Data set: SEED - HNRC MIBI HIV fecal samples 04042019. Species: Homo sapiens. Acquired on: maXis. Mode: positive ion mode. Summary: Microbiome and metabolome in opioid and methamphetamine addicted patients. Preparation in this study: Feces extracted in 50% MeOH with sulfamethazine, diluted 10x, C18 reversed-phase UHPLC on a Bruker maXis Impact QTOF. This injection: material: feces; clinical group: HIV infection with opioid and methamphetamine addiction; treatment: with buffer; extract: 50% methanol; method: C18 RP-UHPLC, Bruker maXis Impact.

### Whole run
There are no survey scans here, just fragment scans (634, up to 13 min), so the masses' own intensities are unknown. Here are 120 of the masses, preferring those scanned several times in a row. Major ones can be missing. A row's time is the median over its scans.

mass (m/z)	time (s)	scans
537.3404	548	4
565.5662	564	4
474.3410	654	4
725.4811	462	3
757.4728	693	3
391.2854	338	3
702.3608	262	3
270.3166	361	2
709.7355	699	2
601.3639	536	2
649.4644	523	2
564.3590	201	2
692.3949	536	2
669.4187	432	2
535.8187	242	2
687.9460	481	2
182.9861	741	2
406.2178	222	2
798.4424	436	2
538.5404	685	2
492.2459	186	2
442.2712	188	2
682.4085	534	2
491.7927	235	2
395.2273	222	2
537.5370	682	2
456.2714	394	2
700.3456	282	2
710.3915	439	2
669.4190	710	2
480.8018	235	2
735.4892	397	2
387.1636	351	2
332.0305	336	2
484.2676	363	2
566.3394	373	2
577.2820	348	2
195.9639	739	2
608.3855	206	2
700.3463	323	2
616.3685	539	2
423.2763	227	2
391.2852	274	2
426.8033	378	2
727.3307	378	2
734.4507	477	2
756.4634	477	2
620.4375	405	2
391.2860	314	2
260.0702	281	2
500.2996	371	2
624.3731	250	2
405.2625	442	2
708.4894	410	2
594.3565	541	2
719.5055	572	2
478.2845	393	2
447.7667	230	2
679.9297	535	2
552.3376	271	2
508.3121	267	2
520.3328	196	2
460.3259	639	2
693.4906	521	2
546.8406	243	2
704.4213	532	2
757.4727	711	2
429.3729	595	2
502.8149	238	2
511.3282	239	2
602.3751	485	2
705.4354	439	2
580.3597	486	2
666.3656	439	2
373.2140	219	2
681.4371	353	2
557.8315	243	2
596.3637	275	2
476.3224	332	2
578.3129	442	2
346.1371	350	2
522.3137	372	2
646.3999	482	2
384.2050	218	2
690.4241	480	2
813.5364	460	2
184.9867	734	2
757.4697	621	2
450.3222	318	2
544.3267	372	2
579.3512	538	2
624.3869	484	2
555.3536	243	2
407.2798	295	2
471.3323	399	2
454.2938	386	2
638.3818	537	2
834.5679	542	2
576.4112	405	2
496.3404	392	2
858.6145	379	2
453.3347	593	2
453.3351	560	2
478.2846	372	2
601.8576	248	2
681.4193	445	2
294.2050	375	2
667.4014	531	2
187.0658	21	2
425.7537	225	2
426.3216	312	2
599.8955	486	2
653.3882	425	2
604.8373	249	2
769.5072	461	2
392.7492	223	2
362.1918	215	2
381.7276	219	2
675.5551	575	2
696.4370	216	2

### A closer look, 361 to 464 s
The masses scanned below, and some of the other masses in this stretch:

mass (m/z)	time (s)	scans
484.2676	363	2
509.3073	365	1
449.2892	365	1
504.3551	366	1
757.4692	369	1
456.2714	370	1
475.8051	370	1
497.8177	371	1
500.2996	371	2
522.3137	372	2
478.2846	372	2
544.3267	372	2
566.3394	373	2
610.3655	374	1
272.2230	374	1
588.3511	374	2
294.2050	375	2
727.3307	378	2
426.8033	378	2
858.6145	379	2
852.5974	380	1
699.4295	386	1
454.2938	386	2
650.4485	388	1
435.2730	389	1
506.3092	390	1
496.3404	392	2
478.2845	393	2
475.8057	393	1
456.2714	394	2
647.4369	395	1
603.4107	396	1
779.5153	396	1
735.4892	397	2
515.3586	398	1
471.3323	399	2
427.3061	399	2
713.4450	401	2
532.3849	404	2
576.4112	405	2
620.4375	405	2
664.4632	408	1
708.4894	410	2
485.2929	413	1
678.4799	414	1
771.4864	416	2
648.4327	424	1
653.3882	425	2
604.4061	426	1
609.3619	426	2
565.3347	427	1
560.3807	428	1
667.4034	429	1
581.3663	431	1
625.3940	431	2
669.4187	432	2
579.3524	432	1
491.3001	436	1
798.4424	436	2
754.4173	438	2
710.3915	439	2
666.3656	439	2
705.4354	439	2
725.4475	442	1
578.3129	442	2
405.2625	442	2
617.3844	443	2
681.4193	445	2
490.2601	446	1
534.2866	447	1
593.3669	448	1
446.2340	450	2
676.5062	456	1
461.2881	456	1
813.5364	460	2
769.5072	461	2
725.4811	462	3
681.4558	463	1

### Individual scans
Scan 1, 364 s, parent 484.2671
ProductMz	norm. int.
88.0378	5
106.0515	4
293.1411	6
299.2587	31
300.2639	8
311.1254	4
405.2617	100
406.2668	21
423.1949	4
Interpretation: Composition C21H43NO9P+; not identified further. A better scan would help confirm this.

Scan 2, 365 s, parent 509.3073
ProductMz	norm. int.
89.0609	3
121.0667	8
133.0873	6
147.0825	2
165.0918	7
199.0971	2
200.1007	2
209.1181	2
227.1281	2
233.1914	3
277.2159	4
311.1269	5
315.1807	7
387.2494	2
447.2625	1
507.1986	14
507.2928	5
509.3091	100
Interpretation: Likely formula C26H46O8 ([M+Na]+, ion C26H46NaO8+). Another ion of the same compound would help confirm this.
Peak assignments: m/z 89.0609 C4H9O2+; m/z 121.0667 C8H9O+; m/z 147.0825 C10H11O+; m/z 165.0918 C10H13O2+; m/z 233.1914 C16H25O+; m/z 509.3091 precursor

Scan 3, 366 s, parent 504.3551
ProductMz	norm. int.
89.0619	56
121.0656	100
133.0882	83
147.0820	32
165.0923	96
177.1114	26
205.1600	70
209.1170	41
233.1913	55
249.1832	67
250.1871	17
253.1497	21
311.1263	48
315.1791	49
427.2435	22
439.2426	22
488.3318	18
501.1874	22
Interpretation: Elutes with scan 2, and together they fit one molecule, C26H46O8, as [M+Na]+ there and [M+NH4]+ here. So this ion is probably C26H50NO8+.
Peak assignments: m/z 121.0656 C8H9O+; m/z 147.0820 C10H11O+; m/z 165.0923 C10H13O2+; m/z 205.1600 C14H21O+; m/z 209.1170 C12H17O3+; m/z 233.1913 C16H25O+

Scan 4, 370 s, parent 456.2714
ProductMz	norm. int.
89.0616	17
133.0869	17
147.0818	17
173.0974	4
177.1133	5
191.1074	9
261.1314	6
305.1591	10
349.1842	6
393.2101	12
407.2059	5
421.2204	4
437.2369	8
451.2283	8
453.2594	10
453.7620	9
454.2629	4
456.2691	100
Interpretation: Small ions: 89.0616 C4H9O2+. Formula: undetermined. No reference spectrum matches.

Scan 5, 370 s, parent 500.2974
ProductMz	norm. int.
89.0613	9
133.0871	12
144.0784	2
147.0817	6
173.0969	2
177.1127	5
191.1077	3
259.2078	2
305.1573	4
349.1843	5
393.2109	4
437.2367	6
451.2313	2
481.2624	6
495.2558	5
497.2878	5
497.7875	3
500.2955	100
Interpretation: Small ions: 89.0613 C4H9O2+. Formula: undetermined. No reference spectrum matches.

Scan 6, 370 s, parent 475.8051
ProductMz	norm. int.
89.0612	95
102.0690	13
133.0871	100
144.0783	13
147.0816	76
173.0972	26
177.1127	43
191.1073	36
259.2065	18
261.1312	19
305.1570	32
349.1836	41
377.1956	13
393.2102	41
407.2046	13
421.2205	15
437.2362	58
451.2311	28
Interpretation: Small ions: 89.0612 C4H9O2+. Formula: undetermined. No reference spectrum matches.

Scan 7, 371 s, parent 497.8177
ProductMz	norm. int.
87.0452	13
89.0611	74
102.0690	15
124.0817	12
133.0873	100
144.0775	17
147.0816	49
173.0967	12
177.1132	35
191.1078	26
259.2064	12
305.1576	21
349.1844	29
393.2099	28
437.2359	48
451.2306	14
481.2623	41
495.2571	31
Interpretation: Small ions: 89.0611 C4H9O2+, 87.0452 C4H7O2+. Formula: undetermined. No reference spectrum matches.

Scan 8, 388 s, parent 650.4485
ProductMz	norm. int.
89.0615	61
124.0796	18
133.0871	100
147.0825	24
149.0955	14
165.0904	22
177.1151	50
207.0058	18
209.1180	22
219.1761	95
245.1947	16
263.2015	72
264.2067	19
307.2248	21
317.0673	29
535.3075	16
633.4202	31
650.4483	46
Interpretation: Composition C33H64NO11+; not identified further.
Peak assignments: m/z 89.0615 C4H9O2+; m/z 147.0825 C10H11O+; m/z 209.1180 C12H17O3+; m/z 219.1761 C15H23O+; m/z 263.2015 C17H27O2+; m/z 633.4202 C33H61O11+; m/z 650.4483 precursor

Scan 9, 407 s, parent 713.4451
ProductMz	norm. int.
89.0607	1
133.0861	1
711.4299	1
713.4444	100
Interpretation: Likely formula C36H66O12 ([M+Na]+, ion C36H66NaO12+). Another ion of the same compound would help confirm this.
Peak assignments: m/z 89.0607 C4H9O2+; m/z 713.4444 precursor

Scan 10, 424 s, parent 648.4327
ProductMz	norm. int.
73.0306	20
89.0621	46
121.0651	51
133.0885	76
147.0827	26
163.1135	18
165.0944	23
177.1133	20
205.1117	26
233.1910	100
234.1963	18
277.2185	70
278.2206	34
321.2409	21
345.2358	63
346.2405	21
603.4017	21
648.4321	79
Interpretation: Best ion formula, uncertain: C33H62NO11+. The call may need more than this one scan.
Peak assignments: m/z 121.0651 C8H9O+; m/z 147.0827 C10H11O+; m/z 163.1135 C11H15O+; m/z 177.1133 C8H17O4+; m/z 233.1910 C16H25O+; m/z 277.2185 C18H29O2+; m/z 648.4321 precursor

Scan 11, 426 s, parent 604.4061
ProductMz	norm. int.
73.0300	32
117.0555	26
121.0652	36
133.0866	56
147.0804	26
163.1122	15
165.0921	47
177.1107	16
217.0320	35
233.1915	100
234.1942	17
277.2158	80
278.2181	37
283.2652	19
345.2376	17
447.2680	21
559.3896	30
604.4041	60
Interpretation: Mass differences fit CH3NO to 559.3896. Small ions: 117.0555 C5H9O3+, 73.0300 C3H5O2+. Formula: undetermined. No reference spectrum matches.

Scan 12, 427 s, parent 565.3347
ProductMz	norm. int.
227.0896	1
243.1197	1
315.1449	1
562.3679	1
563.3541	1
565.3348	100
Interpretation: Likely formula C29H50O9 ([M+Na]+, ion C29H50NaO9+). Another ion of the same compound would help confirm this.
Peak assignments: m/z 227.0896 C9H16NaO5+; m/z 243.1197 C19H15+; m/z 565.3348 precursor

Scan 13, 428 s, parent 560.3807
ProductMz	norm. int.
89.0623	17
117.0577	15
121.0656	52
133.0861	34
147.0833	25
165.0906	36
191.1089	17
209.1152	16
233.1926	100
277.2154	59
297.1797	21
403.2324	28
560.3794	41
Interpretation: Elutes with scan 12, and the two masses fit one molecule, C29H50O9, as [M+Na]+ there and [M+NH4]+ here. That would make the ion C29H54NO9+.
Peak assignments: m/z 121.0656 C8H9O+; m/z 191.1089 C12H15O2+; m/z 233.1926 C16H25O+; m/z 403.2324 C20H35O8+; m/z 560.3794 precursor

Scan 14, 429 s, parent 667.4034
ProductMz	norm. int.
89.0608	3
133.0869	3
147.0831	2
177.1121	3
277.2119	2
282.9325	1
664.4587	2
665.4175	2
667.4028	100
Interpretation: Tentatively CCCCCCCCc1ccc(OCCOCCOCCOCCOCCOCCOCCOCCOCCOC(C)=O)cc1 or a related isomer (C34H60O11, [M+Na]+). Another ion of the same compound would help confirm this.
Peak assignments: m/z 89.0608 C4H9O2+; m/z 177.1121 C8H17O4+; m/z 667.4028 precursor

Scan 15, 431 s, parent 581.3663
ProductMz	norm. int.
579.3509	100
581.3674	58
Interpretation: Best ion formula, uncertain: C30H54NaO9+. Another ion of the same compound would help confirm this.

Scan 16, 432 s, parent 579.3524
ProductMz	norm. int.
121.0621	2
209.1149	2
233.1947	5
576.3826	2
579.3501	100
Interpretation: Composition C30H52NaO9+; not identified further. Another ion of the same compound would help confirm this.

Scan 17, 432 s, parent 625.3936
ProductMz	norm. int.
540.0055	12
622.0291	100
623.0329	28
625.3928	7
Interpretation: Composition C32H58NaO10+; not identified further. Another ion of the same compound would help confirm this. Some main peaks are unassigned, so the spectrum may be mixed.

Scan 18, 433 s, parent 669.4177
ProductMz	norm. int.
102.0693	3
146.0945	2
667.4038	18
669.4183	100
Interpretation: Best ion formula, uncertain: C34H62NaO11+. Another ion of the same compound would help confirm this.

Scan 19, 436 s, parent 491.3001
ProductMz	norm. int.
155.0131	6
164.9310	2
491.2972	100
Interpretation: Best ion formula, uncertain: C26H44NaO7+. A better scan would help confirm this.

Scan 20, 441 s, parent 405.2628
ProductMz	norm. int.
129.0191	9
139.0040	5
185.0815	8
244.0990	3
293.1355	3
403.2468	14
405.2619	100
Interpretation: Best ion formula, uncertain: C22H38NaO5+. A better scan would help confirm this.
Structure candidates for C22H38O5 [M+Na]+, most likely first: misoprostol, CCCCC(C)(O)CC=CC1C(O)CC(=O)C1CCCCCCC(=O)OC 0.17; 4-(12-hydroxyoctadec-9-enoxy)-4-oxobut-2-enoic acid, CCCCCCC(O)CC=CCCCCCCCCOC(=O)C=CC(=O)O 0.03; other 0.80
Peak assignments: m/z 129.0191 C5H5O4+; m/z 185.0815 C9H13O4+; m/z 405.2619 precursor

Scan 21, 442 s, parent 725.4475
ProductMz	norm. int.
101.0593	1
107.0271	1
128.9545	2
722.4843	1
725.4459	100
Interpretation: Best ion formula, uncertain: C43H67O5P2+. A better scan would help confirm this.

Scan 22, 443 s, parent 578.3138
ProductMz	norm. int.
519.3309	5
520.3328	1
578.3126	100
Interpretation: Best ion formula, uncertain: C29H49NNaO7S+. Another ion of the same compound would help confirm this.
Peak assignments: m/z 519.3309 C28H48NaO7+; m/z 578.3126 precursor

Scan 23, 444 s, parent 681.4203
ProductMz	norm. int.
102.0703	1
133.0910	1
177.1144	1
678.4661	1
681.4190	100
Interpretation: Composition C35H62NaO11+; not identified further. Another ion of the same compound would help confirm this.

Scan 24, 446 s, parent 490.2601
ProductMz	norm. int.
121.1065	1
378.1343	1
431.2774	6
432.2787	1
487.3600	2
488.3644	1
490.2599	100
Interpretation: Best ion formula, uncertain: C25H41NNaO5S+. Another ion of the same compound would help confirm this.
Peak assignments: m/z 378.1343 C17H25NNaO5S+; m/z 431.2774 C24H40NaO5+; m/z 490.2599 precursor

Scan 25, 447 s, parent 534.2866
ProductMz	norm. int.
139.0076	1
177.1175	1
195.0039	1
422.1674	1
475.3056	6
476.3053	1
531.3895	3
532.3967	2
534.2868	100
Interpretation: Best ion formula, uncertain: C27H45NNaO6S+. A better scan would help confirm this.
Peak assignments: m/z 139.0076 C3H7O4S+; m/z 422.1674 C19H29NNaO6S+; m/z 475.3056 C26H44NaO6+; m/z 534.2868 precursor

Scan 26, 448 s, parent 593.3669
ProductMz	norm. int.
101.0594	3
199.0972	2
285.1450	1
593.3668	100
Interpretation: Likely formula C31H54O9 ([M+Na]+, ion C31H54NaO9+). Another ion of the same compound would help confirm this.
Peak assignments: m/z 101.0594 C5H9O2+; m/z 593.3668 precursor

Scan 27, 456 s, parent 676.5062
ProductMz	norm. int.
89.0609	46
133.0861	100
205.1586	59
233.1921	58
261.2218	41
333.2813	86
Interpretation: Best ion formula, uncertain: C36H70NO10+.
Structure candidates for C36H66O10 [M+NH4]+, most likely first: CCCCCCCCCCCCc1ccc(OCCOCCOCCOCCOCCOCCOCCOCCOCCO)cc1 0.06; CC(C)(C)c1cc(C(C)(C)C)c(OCCOCCOCCOCCOCCOCCOCCOCCOCCO)c(C(C)(C)C)c1 (in silico) 0.04; other 0.90
Peak assignments: m/z 205.1586 C14H21O+; m/z 233.1921 C16H25O+; m/z 261.2218 C18H29O+; m/z 333.2813 C22H37O2+

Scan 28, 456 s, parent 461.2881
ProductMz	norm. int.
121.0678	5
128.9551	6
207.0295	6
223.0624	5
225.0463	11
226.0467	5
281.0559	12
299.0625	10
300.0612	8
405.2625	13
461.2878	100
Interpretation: Reads as siloxane background ion. A better scan would help confirm this.

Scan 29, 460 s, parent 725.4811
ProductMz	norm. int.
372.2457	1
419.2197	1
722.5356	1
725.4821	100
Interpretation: Best ion formula, uncertain: C38H70NaO11+. Another ion of the same compound would help confirm this.

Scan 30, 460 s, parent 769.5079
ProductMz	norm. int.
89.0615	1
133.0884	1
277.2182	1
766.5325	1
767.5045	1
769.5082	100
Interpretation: Best ion formula, uncertain: C40H74NaO12+. Another ion of the same compound would help confirm this.

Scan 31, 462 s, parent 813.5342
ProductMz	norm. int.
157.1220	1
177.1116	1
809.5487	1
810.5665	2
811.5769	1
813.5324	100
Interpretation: Best ion formula, uncertain: C42H78NaO13+. Another ion of the same compound would help confirm this.

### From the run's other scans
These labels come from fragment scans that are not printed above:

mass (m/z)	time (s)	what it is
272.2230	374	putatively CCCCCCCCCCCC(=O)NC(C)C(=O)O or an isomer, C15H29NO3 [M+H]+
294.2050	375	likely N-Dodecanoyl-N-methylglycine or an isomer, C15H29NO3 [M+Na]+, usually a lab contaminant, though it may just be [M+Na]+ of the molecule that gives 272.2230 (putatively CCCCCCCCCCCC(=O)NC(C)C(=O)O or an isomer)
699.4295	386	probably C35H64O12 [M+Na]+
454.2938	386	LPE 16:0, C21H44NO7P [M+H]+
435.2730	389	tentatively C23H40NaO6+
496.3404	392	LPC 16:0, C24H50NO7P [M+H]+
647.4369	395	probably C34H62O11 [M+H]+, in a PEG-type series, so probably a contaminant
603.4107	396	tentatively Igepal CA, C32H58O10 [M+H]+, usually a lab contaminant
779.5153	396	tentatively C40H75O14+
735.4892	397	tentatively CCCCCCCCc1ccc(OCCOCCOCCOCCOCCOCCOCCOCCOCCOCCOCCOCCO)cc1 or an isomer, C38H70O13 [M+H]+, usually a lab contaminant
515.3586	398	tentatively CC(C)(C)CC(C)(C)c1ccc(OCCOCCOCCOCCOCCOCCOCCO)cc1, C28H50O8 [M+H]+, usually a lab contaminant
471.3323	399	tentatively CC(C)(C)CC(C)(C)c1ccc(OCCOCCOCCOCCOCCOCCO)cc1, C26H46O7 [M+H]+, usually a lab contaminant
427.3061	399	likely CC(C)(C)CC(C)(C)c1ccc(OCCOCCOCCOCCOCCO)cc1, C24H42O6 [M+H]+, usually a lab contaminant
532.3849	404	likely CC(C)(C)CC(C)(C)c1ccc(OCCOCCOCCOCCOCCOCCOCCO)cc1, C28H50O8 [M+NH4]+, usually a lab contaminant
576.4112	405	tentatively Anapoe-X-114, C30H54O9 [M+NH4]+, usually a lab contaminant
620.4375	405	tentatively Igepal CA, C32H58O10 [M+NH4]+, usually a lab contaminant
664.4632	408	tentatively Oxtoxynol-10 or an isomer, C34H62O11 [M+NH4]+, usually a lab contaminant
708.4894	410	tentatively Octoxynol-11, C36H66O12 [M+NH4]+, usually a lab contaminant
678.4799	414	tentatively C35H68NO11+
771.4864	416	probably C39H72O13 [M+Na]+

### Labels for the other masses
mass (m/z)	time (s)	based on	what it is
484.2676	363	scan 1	probably C21H43NO9P+
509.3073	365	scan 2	probably C26H46O8 [M+Na]+
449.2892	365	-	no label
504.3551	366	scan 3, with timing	probably [M+NH4]+ of the molecule that gives 509.3073 (C26H46O8)
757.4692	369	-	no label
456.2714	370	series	probably a PEG-type polymer or detergent, one of a series 44.026 Da apart in neutral mass
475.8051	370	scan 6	no label
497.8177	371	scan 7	no label
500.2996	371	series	probably a PEG-type polymer or detergent, one of a series 44.026 Da apart in neutral mass
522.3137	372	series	probably a PEG-type polymer or detergent, one of a series 44.026 Da apart in neutral mass
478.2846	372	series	probably a PEG-type polymer or detergent, one of a series 44.026 Da apart in neutral mass
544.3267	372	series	probably a PEG-type polymer or detergent, one of a series 44.026 Da apart in neutral mass
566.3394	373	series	probably a PEG-type polymer or detergent, one of a series 44.026 Da apart in neutral mass
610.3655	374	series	probably a PEG-type polymer or detergent, one of a series 44.026 Da apart in neutral mass
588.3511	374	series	probably a PEG-type polymer or detergent, one of a series 44.026 Da apart in neutral mass
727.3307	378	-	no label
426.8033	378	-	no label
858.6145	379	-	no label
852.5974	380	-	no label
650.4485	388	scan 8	C33H64NO11+
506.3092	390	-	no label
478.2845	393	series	probably a PEG-type polymer or detergent, one of a series 44.026 Da apart in neutral mass
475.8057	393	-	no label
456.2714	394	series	probably a PEG-type polymer or detergent, one of a series 44.026 Da apart in neutral mass
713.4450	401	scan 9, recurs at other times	probably C36H66O12 [M+Na]+ (perhaps background, or a peak's tail)
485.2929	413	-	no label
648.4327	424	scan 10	tentatively C33H62NO11+
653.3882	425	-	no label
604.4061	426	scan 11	no label
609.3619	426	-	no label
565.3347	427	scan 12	probably C29H50O9 [M+Na]+
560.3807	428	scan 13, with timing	probably [M+NH4]+ of the molecule that gives 565.3347 (C29H50O9)
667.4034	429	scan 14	tentatively CCCCCCCCc1ccc(OCCOCCOCCOCCOCCOCCOCCOCCOCCOC(C)=O)cc1 or an isomer, C34H60O11 [M+Na]+, usually a lab contaminant
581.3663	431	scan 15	tentatively C30H54NaO9+
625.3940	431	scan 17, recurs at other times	probably C32H58NaO10+ (the spectrum may be mixed) (perhaps background, or a peak's tail)
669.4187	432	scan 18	tentatively C34H62NaO11+
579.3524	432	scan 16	probably C30H52NaO9+
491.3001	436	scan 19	tentatively C26H44NaO7+
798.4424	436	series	probably a PEG-type polymer or detergent, one of a series 44.026 Da apart in neutral mass
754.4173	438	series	probably a PEG-type polymer or detergent, one of a series 44.026 Da apart in neutral mass
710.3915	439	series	probably a PEG-type polymer or detergent, one of a series 44.026 Da apart in neutral mass
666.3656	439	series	probably a PEG-type polymer or detergent, one of a series 44.026 Da apart in neutral mass
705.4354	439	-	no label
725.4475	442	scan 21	tentatively C43H67O5P2+
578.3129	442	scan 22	tentatively C29H49NNaO7S+
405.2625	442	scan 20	tentatively C22H38NaO5+
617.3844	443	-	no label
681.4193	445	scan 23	probably C35H62NaO11+
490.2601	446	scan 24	tentatively C25H41NNaO5S+
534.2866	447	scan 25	tentatively C27H45NNaO6S+
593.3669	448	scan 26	probably C31H54O9 [M+Na]+
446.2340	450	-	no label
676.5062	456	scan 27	tentatively C36H70NO10+
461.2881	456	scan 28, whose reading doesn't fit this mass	no label
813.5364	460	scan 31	tentatively C42H78NaO13+
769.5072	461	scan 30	tentatively C40H74NaO12+
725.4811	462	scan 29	tentatively C38H70NaO11+
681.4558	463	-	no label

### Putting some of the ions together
- At 365 s, 2 masses probably come from one molecule, C26H46O8: 509.3073 [M+Na]+ and 504.3551 [M+NH4]+.
- At 427 s, 2 masses probably come from one molecule, C29H50O9: 565.3347 [M+Na]+ and 560.3807 [M+NH4]+.